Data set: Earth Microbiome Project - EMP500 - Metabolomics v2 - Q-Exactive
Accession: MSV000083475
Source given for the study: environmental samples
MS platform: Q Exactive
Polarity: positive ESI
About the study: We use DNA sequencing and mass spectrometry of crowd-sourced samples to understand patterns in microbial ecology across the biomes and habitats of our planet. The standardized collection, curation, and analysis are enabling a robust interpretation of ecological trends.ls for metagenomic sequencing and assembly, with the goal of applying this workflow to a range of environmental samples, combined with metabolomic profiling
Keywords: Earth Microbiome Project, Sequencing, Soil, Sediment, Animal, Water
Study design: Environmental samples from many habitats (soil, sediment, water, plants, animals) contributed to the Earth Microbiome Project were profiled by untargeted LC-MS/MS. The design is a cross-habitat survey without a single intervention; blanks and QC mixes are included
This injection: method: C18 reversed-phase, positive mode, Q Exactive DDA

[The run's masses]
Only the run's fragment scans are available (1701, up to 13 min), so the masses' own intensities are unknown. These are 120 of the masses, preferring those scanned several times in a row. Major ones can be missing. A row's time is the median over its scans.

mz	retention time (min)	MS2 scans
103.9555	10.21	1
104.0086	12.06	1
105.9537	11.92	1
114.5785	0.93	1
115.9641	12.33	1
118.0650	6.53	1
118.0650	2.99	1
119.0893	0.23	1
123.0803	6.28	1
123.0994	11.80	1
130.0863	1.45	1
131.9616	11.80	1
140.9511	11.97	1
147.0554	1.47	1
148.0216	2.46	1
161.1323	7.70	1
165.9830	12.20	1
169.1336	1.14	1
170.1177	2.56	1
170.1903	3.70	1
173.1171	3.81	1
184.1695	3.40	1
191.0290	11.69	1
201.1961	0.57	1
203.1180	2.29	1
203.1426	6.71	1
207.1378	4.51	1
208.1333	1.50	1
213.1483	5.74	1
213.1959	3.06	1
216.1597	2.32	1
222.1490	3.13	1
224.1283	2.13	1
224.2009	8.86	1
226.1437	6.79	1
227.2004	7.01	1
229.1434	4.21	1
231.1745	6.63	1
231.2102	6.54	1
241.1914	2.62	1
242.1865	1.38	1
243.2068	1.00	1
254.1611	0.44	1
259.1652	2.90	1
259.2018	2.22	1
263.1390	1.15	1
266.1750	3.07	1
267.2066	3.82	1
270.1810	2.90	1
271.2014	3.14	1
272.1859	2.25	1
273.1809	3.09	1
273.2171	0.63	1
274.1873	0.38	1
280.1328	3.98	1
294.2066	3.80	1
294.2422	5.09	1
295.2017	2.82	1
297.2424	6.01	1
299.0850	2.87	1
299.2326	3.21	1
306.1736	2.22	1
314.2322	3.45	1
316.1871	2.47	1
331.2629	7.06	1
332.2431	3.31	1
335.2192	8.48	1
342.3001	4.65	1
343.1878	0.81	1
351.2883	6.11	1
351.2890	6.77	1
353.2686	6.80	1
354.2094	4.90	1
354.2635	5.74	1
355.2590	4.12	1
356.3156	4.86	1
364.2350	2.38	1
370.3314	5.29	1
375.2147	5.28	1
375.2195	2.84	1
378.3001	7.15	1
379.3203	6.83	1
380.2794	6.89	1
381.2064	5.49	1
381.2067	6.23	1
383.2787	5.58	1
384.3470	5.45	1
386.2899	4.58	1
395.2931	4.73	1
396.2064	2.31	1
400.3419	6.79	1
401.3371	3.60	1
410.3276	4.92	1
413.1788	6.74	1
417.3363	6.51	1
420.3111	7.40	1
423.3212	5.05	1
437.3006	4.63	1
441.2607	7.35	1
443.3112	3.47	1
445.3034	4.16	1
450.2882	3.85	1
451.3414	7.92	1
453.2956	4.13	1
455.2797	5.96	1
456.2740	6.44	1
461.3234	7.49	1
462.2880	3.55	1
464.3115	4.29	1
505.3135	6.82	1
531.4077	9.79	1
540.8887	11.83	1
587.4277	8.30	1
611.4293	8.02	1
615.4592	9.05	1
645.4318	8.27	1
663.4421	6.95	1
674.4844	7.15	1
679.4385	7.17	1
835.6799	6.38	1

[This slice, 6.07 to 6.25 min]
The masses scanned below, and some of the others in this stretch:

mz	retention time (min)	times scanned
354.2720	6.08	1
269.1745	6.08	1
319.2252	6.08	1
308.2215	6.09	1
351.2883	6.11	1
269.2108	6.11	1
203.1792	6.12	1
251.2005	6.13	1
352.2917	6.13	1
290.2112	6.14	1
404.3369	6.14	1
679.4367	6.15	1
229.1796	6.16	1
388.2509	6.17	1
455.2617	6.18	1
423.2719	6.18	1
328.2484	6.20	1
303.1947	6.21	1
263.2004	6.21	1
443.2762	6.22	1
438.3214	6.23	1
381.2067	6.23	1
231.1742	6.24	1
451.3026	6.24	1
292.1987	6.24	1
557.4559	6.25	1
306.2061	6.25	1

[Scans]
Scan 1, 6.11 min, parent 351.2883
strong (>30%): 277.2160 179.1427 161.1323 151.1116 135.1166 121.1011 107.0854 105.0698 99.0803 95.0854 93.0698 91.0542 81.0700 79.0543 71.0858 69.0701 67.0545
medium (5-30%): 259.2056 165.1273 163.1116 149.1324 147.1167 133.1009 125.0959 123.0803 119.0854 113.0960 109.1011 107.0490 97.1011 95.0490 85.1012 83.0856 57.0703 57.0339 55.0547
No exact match. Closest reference: FA 18:3;O ([M+H]+ 295.2268), shifted by +56.0626 (+C4H8). That gives C22H38O3 ([M+H]+). Most simply C4H8 more (longer chain), position undetermined.
Fragment ions:
277.2160: C18H29O2+ loss of C4H10O
179.1427: C12H19O+ loss of C10H20O2
165.1273: C11H17O+ loss of C11H22O2
163.1116: C11H15O+ loss of C11H24O2
161.1323: C12H17+ loss of C10H22O3
151.1116: C10H15O+
149.1324: C11H17+
147.1167: C11H15+
135.1166: C10H15+
133.1009: C10H13+
125.0959: C8H13O+
123.0803: C8H11O+
119.0854: C9H11+
113.0960: C7H13O+
109.1011: C8H13+
107.0854: C8H11+
107.0490: C7H7O+
105.0698: C8H9+
99.0803: C6H11O+
97.1011: C7H13+
95.0854: C7H11+
95.0490: C6H7O+
93.0698: C7H9+
91.0542: C7H7+
85.1012: C6H13+
83.0856: C6H11+
81.0700: C6H9+
79.0543: C6H7+
71.0858: C5H11+
69.0701: C5H9+
67.0545: C5H7+
57.0703: C4H9+
57.0339: C3H5O+
55.0547: C4H7+

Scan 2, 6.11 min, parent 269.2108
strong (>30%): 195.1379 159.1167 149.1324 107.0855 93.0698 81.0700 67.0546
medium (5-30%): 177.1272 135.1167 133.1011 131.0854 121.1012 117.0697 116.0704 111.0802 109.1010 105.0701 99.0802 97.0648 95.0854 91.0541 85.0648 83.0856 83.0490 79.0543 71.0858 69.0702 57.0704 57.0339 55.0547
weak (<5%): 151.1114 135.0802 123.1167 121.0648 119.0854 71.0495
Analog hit: Dodecanedioic acid | O=C(O)CCCCCCCCCCC(=O)O | [M+H-H2O]+ | delta +56.0626 | +C4H8. Ion formula C16H29O3+. The scaffold is a hypothesis.
Fragment ions:
149.1324: C11H17+ loss of C5H12O3
135.1167: C10H15+ loss of C6H14O3
133.1011: C10H13+
131.0854: C10H11+
123.1167: C9H15+ loss of C7H14O3
117.0697: C9H9+
111.0802: C7H11O+ loss of C9H18O2
109.1010: C8H13+ loss of C8H16O3
107.0855: C8H11+ loss of C8H18O3
105.0701: C8H9+
99.0802: C6H11O+ loss of C10H18O2
97.0648: C6H9O+ loss of C10H20O2
95.0854: C7H11+ loss of C9H18O3
93.0698: C7H9+ loss of C9H20O3
91.0541: C7H7+
85.0648: C5H9O+ loss of C11H20O2
83.0856: C6H11+ loss of C10H18O3
83.0490: C5H7O+ loss of C11H22O2
81.0700: C6H9+ loss of C10H20O3
79.0543: C6H7+ loss of C10H22O3
71.0858: C5H11+ loss of C11H18O3
71.0495: C4H7O+ loss of C12H22O2
69.0702: C5H9+
67.0546: C5H7+
57.0704: C4H9+
57.0339: C3H5O+
55.0547: C4H7+

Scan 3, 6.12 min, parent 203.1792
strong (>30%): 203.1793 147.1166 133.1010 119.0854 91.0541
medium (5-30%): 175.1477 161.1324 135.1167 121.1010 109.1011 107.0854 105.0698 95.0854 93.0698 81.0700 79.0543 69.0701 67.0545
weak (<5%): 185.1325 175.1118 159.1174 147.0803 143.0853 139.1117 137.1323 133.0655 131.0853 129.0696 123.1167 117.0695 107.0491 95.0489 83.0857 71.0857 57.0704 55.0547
Ion formula C15H23+; adduct and structure open.
Fragment ions:
203.1793: C15H23+ precursor
175.1477: C13H19+ loss of C2H4
161.1324: C12H17+ loss of C3H6
147.1166: C11H15+ loss of C4H8
135.1167: C10H15+ loss of C5H8
133.1010: C10H13+ loss of C5H10
123.1167: C9H15+ loss of C6H8
119.0854: C9H11+ loss of C6H12
117.0695: C9H9+ loss of C6H14
109.1011: C8H13+ loss of C7H10
107.0854: C8H11+ loss of C7H12
105.0698: C8H9+ loss of C7H14
95.0854: C7H11+ loss of C8H12
93.0698: C7H9+ loss of C8H14
91.0541: C7H7+ loss of C8H16
83.0857: C6H11+ loss of C9H12
81.0700: C6H9+ loss of C9H14
79.0543: C6H7+ loss of C9H16
71.0857: C5H11+ loss of C10H12
69.0701: C5H9+ loss of C10H14
67.0545: C5H7+ loss of C10H16
57.0704: C4H9+ loss of C11H14
55.0547: C4H7+ loss of C11H16

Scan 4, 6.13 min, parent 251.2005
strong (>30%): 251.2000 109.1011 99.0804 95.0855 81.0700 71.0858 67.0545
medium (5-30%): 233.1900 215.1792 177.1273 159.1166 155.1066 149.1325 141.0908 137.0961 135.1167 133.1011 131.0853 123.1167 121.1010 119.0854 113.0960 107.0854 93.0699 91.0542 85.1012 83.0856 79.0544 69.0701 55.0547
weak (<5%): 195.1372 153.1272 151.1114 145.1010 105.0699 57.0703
Ion formula C16H27O2+; adduct and structure open.
Fragment ions:
251.2000: C16H27O2+ precursor
233.1900: C16H25O+ loss of H2O
215.1792: C16H23+ loss of 2 H2O
195.1372: C12H19O2+ loss of C4H8
177.1273: C12H17O+ loss of C4H10O
155.1066: C9H15O2+ loss of C7H12
153.1272: C10H17O+ loss of C6H10O
151.1114: C10H15O+ loss of C6H12O
149.1325: C11H17+ loss of C5H10O2
141.0908: C8H13O2+ loss of C8H14
137.0961: C9H13O+ loss of C7H14O
135.1167: C10H15+ loss of C6H12O2
133.1011: C10H13+ loss of C6H14O2
131.0853: C10H11+
123.1167: C9H15+ loss of C7H12O2
119.0854: C9H11+ loss of C7H16O2
113.0960: C7H13O+ loss of C9H14O
109.1011: C8H13+ loss of C8H14O2
107.0854: C8H11+ loss of C8H16O2
105.0699: C8H9+ loss of C8H18O2
99.0804: C6H11O+ loss of C10H16O
95.0855: C7H11+ loss of C9H16O2
93.0699: C7H9+ loss of C9H18O2
91.0542: C7H7+ loss of C9H20O2
85.1012: C6H13+ loss of C10H14O2
83.0856: C6H11+ loss of C10H16O2
81.0700: C6H9+ loss of C10H18O2
79.0544: C6H7+ loss of C10H20O2
71.0858: C5H11+ loss of C11H16O2
69.0701: C5H9+ loss of C11H18O2
67.0545: C5H7+ loss of C11H20O2
57.0703: C4H9+ loss of C12H18O2
55.0547: C4H7+ loss of C12H20O2

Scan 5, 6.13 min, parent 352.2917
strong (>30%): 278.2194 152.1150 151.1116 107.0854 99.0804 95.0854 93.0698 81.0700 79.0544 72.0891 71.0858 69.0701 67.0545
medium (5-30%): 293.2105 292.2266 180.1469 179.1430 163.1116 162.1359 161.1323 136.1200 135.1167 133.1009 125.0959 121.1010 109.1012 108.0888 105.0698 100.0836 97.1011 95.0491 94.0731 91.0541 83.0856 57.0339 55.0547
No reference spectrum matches. No confident formula. Fragments with one fitting formula: 151.1116 C10H15O+, 135.1167 C10H15+, 133.1009 C10H13+, 125.0959 C8H13O+, 109.1012 C8H13+, 107.0854 C8H11+, 105.0698 C8H9+, 99.0804 C6H11O+, 97.1011 C7H13+, 95.0854 C7H11+, 95.0491 C6H7O+, 93.0698 C7H9+, 91.0541 C7H7+, 83.0856 C6H11+, 81.0700 C6H9+, 79.0544 C6H7+, 71.0858 C5H11+, 69.0701 C5H9+, 67.0545 C5H7+, 57.0339 C3H5O+, 55.0547 C4H7+.

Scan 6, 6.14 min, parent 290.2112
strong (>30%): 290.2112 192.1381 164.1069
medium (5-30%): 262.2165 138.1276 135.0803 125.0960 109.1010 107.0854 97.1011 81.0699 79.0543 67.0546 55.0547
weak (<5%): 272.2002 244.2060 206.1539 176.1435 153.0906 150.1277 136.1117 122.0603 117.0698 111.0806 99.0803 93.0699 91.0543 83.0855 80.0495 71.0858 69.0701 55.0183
Ion formula C18H28NO2+; adduct and structure open.
Fragment ions:
290.2112: C18H28NO2+ precursor
262.2165: C17H28NO+ loss of CO
192.1381: C12H18NO+ loss of C6H10O
176.1435: C12H18N+ loss of C6H10O2
164.1069: C10H14NO+ loss of C8H14O
153.0906: C9H13O2+ loss of C9H15N
138.1276: C9H16N+ loss of C9H12O2
135.0803: C9H11O+ loss of C9H17NO
125.0960: C8H13O+ loss of C10H15NO
109.1010: C8H13+ loss of C10H15NO2
107.0854: C8H11+ loss of C10H17NO2
97.1011: C7H13+ loss of C11H15NO2
93.0699: C7H9+ loss of C11H19NO2
81.0699: C6H9+
79.0543: C6H7+
67.0546: C5H7+
55.0547: C4H7+

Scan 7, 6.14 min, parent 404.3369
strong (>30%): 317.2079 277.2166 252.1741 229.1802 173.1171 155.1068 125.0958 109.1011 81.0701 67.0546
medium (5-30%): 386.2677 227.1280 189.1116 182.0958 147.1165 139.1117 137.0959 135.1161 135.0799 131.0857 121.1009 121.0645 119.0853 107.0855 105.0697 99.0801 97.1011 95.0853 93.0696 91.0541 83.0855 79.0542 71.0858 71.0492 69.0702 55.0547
Likely formula C22H42O5 ([M+NH4]+, ion C22H46NO5+).
Fragment ions:
229.1802: C13H25O3+ loss of C9H21NO2
189.1116: C9H17O4+
173.1171: C9H17O3+
155.1068: C9H15O2+
147.1165: C11H15+
139.1117: C9H15O+
137.0959: C9H13O+
135.1161: C10H15+
135.0799: C9H11O+
131.0857: C10H11+
125.0958: C8H13O+
121.0645: C8H9O+
119.0853: C9H11+
109.1011: C8H13+
107.0855: C8H11+
105.0697: C8H9+
99.0801: C6H11O+
97.1011: C7H13+
95.0853: C7H11+
93.0696: C7H9+
91.0541: C7H7+
83.0855: C6H11+
81.0701: C6H9+
79.0542: C6H7+
71.0858: C5H11+
71.0492: C4H7O+
69.0702: C5H9+
67.0546: C5H7+
55.0547: C4H7+

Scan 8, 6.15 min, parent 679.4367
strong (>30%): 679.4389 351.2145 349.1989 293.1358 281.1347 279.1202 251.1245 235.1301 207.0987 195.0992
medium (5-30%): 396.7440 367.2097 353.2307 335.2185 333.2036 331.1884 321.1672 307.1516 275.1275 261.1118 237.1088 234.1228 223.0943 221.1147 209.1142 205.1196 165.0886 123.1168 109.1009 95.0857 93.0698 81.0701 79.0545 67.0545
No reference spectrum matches. No confident formula. Fragments with one fitting formula: 123.1168 C9H15+, 109.1009 C8H13+, 95.0857 C7H11+, 93.0698 C7H9+, 81.0701 C6H9+, 79.0545 C6H7+, 67.0545 C5H7+.

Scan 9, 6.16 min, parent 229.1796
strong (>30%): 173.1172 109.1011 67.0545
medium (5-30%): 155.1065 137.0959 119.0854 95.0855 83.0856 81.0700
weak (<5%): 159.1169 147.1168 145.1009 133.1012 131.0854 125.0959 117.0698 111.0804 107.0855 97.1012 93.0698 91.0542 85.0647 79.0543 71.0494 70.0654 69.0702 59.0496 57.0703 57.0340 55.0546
Likely formula C13H24O3 ([M+H]+, ion C13H25O3+). Class: Fatty Acyls.
Fragment ions:
173.1172: C9H17O3+ loss of C4H8
155.1065: C9H15O2+ loss of C4H10O
119.0854: C9H11+
109.1011: C8H13+ loss of C5H12O3
95.0855: C7H11+ loss of C6H14O3
83.0856: C6H11+ loss of C7H14O3
81.0700: C6H9+ loss of C7H16O3
67.0545: C5H7+ loss of C8H18O3
Structure candidates for C13H24O3 [M+H]+, most likely first:
butyl 9-oxononanoate, CCCCOC(=O)CCCCCCCC=O 0.15
butyl 8-oxononanoate, CCCCOC(=O)CCCCCCC(C)=O 0.05
other 0.80

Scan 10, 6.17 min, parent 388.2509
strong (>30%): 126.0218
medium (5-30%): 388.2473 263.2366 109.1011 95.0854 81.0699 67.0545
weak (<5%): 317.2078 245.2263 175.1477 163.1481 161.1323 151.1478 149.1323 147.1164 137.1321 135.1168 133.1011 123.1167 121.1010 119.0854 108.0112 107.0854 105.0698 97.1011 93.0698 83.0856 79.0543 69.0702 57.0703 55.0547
Probably FA 18:2 amide of taurine, C20H37NO4S, as [M+H]+.
Fragment ions:
388.2473: C20H38NO4S+ precursor
263.2366: C18H31O+ loss of C2H7NO3S
126.0218: C2H8NO3S+
109.1011: C8H13+
95.0854: C7H11+
81.0699: C6H9+
67.0545: C5H7+

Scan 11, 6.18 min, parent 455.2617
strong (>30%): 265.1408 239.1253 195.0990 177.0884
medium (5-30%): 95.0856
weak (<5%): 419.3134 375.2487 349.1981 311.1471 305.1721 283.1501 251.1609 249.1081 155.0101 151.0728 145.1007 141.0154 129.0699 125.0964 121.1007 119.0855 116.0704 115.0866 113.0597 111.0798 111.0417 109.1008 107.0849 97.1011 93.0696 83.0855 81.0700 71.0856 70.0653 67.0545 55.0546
Tentative composition C22H40NaO8+.
Fragment ions:
265.1408: C13H22NaO4+ loss of C9H18O4
239.1253: C11H20NaO4+
195.0990: C9H16NaO3+
177.0884: C9H14NaO2+
95.0856: C7H11+
81.0700: C6H9+

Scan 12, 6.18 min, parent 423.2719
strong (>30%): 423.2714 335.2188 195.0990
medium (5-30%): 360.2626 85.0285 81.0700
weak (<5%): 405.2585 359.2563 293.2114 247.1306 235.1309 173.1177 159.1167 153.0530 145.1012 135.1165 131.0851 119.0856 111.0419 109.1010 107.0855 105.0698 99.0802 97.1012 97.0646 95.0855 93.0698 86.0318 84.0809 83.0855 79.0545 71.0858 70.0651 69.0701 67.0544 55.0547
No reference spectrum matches. No confident formula. Fragments with one fitting formula: 85.0285 C4H5O2+, 81.0700 C6H9+.

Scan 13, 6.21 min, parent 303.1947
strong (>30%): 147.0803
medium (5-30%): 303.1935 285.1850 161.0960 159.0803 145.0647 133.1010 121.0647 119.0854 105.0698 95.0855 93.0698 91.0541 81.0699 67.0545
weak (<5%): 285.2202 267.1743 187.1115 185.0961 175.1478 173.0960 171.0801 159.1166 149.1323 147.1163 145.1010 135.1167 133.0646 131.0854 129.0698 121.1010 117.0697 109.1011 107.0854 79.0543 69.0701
Ion formula C19H27O3+; adduct and structure open.
Fragment ions:
303.1935: C19H27O3+ precursor
285.1850: C19H25O2+ loss of H2O
173.0960: C12H13O+ loss of C7H14O2
161.0960: C11H13O+ loss of C8H14O2
159.0803: C11H11O+ loss of C8H16O2
147.0803: C10H11O+ loss of C9H16O2
145.0647: C10H9O+ loss of C9H18O2
133.1010: C10H13+ loss of C9H14O3
131.0854: C10H11+ loss of C9H16O3
121.0647: C8H9O+ loss of C11H18O2
119.0854: C9H11+ loss of C10H16O3
117.0697: C9H9+ loss of C10H18O3
105.0698: C8H9+ loss of C11H18O3
95.0855: C7H11+
93.0698: C7H9+
91.0541: C7H7+
81.0699: C6H9+
67.0545: C5H7+

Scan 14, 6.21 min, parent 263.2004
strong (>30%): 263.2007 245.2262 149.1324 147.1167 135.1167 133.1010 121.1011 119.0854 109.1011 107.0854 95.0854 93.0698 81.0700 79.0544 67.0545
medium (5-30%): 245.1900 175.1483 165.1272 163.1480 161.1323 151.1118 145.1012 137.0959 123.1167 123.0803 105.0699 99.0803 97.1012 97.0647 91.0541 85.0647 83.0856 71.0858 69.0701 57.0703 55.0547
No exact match. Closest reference: FA 18:4 ([M+H]+ 277.2162), shifted by -14.0157 (-CH2). So [M+H]+ of C17H26O2. Likely change: one CH2 fewer (demethylated form or lower homolog).
Fragment ions:
263.2007: C17H27O2+ precursor
245.1900: C17H25O+ loss of H2O
175.1483: C13H19+ loss of C4H8O2
165.1272: C11H17O+ loss of C6H10O
163.1480: C12H19+ loss of C5H8O2
161.1323: C12H17+ loss of C5H10O2
151.1118: C10H15O+ loss of C7H12O
149.1324: C11H17+ loss of C6H10O2
147.1167: C11H15+ loss of C6H12O2
145.1012: C11H13+ loss of C6H14O2
137.0959: C9H13O+ loss of C8H14O
135.1167: C10H15+ loss of C7H12O2
133.1010: C10H13+ loss of C7H14O2
123.1167: C9H15+ loss of C8H12O2
123.0803: C8H11O+ loss of C9H16O
119.0854: C9H11+ loss of C8H16O2
109.1011: C8H13+ loss of C9H14O2
107.0854: C8H11+ loss of C9H16O2
105.0699: C8H9+ loss of C9H18O2
99.0803: C6H11O+ loss of C11H16O
97.1012: C7H13+ loss of C10H14O2
97.0647: C6H9O+ loss of C11H18O
95.0854: C7H11+ loss of C10H16O2
93.0698: C7H9+ loss of C10H18O2
91.0541: C7H7+ loss of C10H20O2
85.0647: C5H9O+ loss of C12H18O
83.0856: C6H11+ loss of C11H16O2
81.0700: C6H9+ loss of C11H18O2
79.0544: C6H7+ loss of C11H20O2
71.0858: C5H11+ loss of C12H16O2
69.0701: C5H9+ loss of C12H18O2
67.0545: C5H7+ loss of C12H20O2
57.0703: C4H9+
55.0547: C4H7+

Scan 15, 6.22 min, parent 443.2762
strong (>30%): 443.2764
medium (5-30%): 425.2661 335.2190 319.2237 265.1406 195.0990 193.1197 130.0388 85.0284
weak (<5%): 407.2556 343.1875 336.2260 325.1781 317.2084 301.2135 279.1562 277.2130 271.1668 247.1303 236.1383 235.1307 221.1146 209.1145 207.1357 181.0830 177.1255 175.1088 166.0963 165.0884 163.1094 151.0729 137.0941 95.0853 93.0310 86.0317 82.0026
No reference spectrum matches. Formula candidates: C25H40NaO5+ 0.40. Mass differences fit H2O to 425.2661. Fragments with one fitting formula: 85.0284 C4H5O2+.

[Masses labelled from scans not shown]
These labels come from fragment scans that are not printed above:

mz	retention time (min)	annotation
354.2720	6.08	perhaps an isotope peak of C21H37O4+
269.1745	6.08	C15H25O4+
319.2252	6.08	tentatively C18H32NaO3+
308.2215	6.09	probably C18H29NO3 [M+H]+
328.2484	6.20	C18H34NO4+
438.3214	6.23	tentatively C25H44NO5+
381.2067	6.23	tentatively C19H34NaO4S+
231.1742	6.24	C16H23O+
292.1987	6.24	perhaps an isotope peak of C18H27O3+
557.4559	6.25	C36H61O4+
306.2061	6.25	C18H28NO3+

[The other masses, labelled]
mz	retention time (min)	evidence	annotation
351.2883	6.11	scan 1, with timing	probably [M+H-2H2O]+ of the molecule that gives 404.3369 (C22H42O5)
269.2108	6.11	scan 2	C16H29O3+
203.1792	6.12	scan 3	C15H23+
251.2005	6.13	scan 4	C16H27O2+
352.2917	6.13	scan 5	unlabelled
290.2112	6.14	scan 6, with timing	probably [M+H-H2O]+ of the molecule that gives 308.2215 (C18H29NO3)
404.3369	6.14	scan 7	probably C22H42O5 [M+NH4]+
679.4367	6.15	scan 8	unlabelled
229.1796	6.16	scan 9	probably C13H24O3 [M+H]+
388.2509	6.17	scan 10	likely FA 18:2 amide of taurine, C20H37NO4S [M+H]+
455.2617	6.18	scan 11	tentatively C22H40NaO8+
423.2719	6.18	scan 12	unlabelled
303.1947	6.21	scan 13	C19H27O3+
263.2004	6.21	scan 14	probably C17H26O2 [M+H]+
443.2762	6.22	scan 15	unlabelled
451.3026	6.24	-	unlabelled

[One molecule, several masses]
- At 6.09 min, 2 masses probably come from one molecule, C18H29NO3: 308.2215 [M+H]+ and 290.2112 [M+H-H2O]+.
- At 6.14 min, 2 masses probably come from one molecule, C22H42O5: 404.3369 [M+NH4]+ and 351.2883 [M+H-2H2O]+.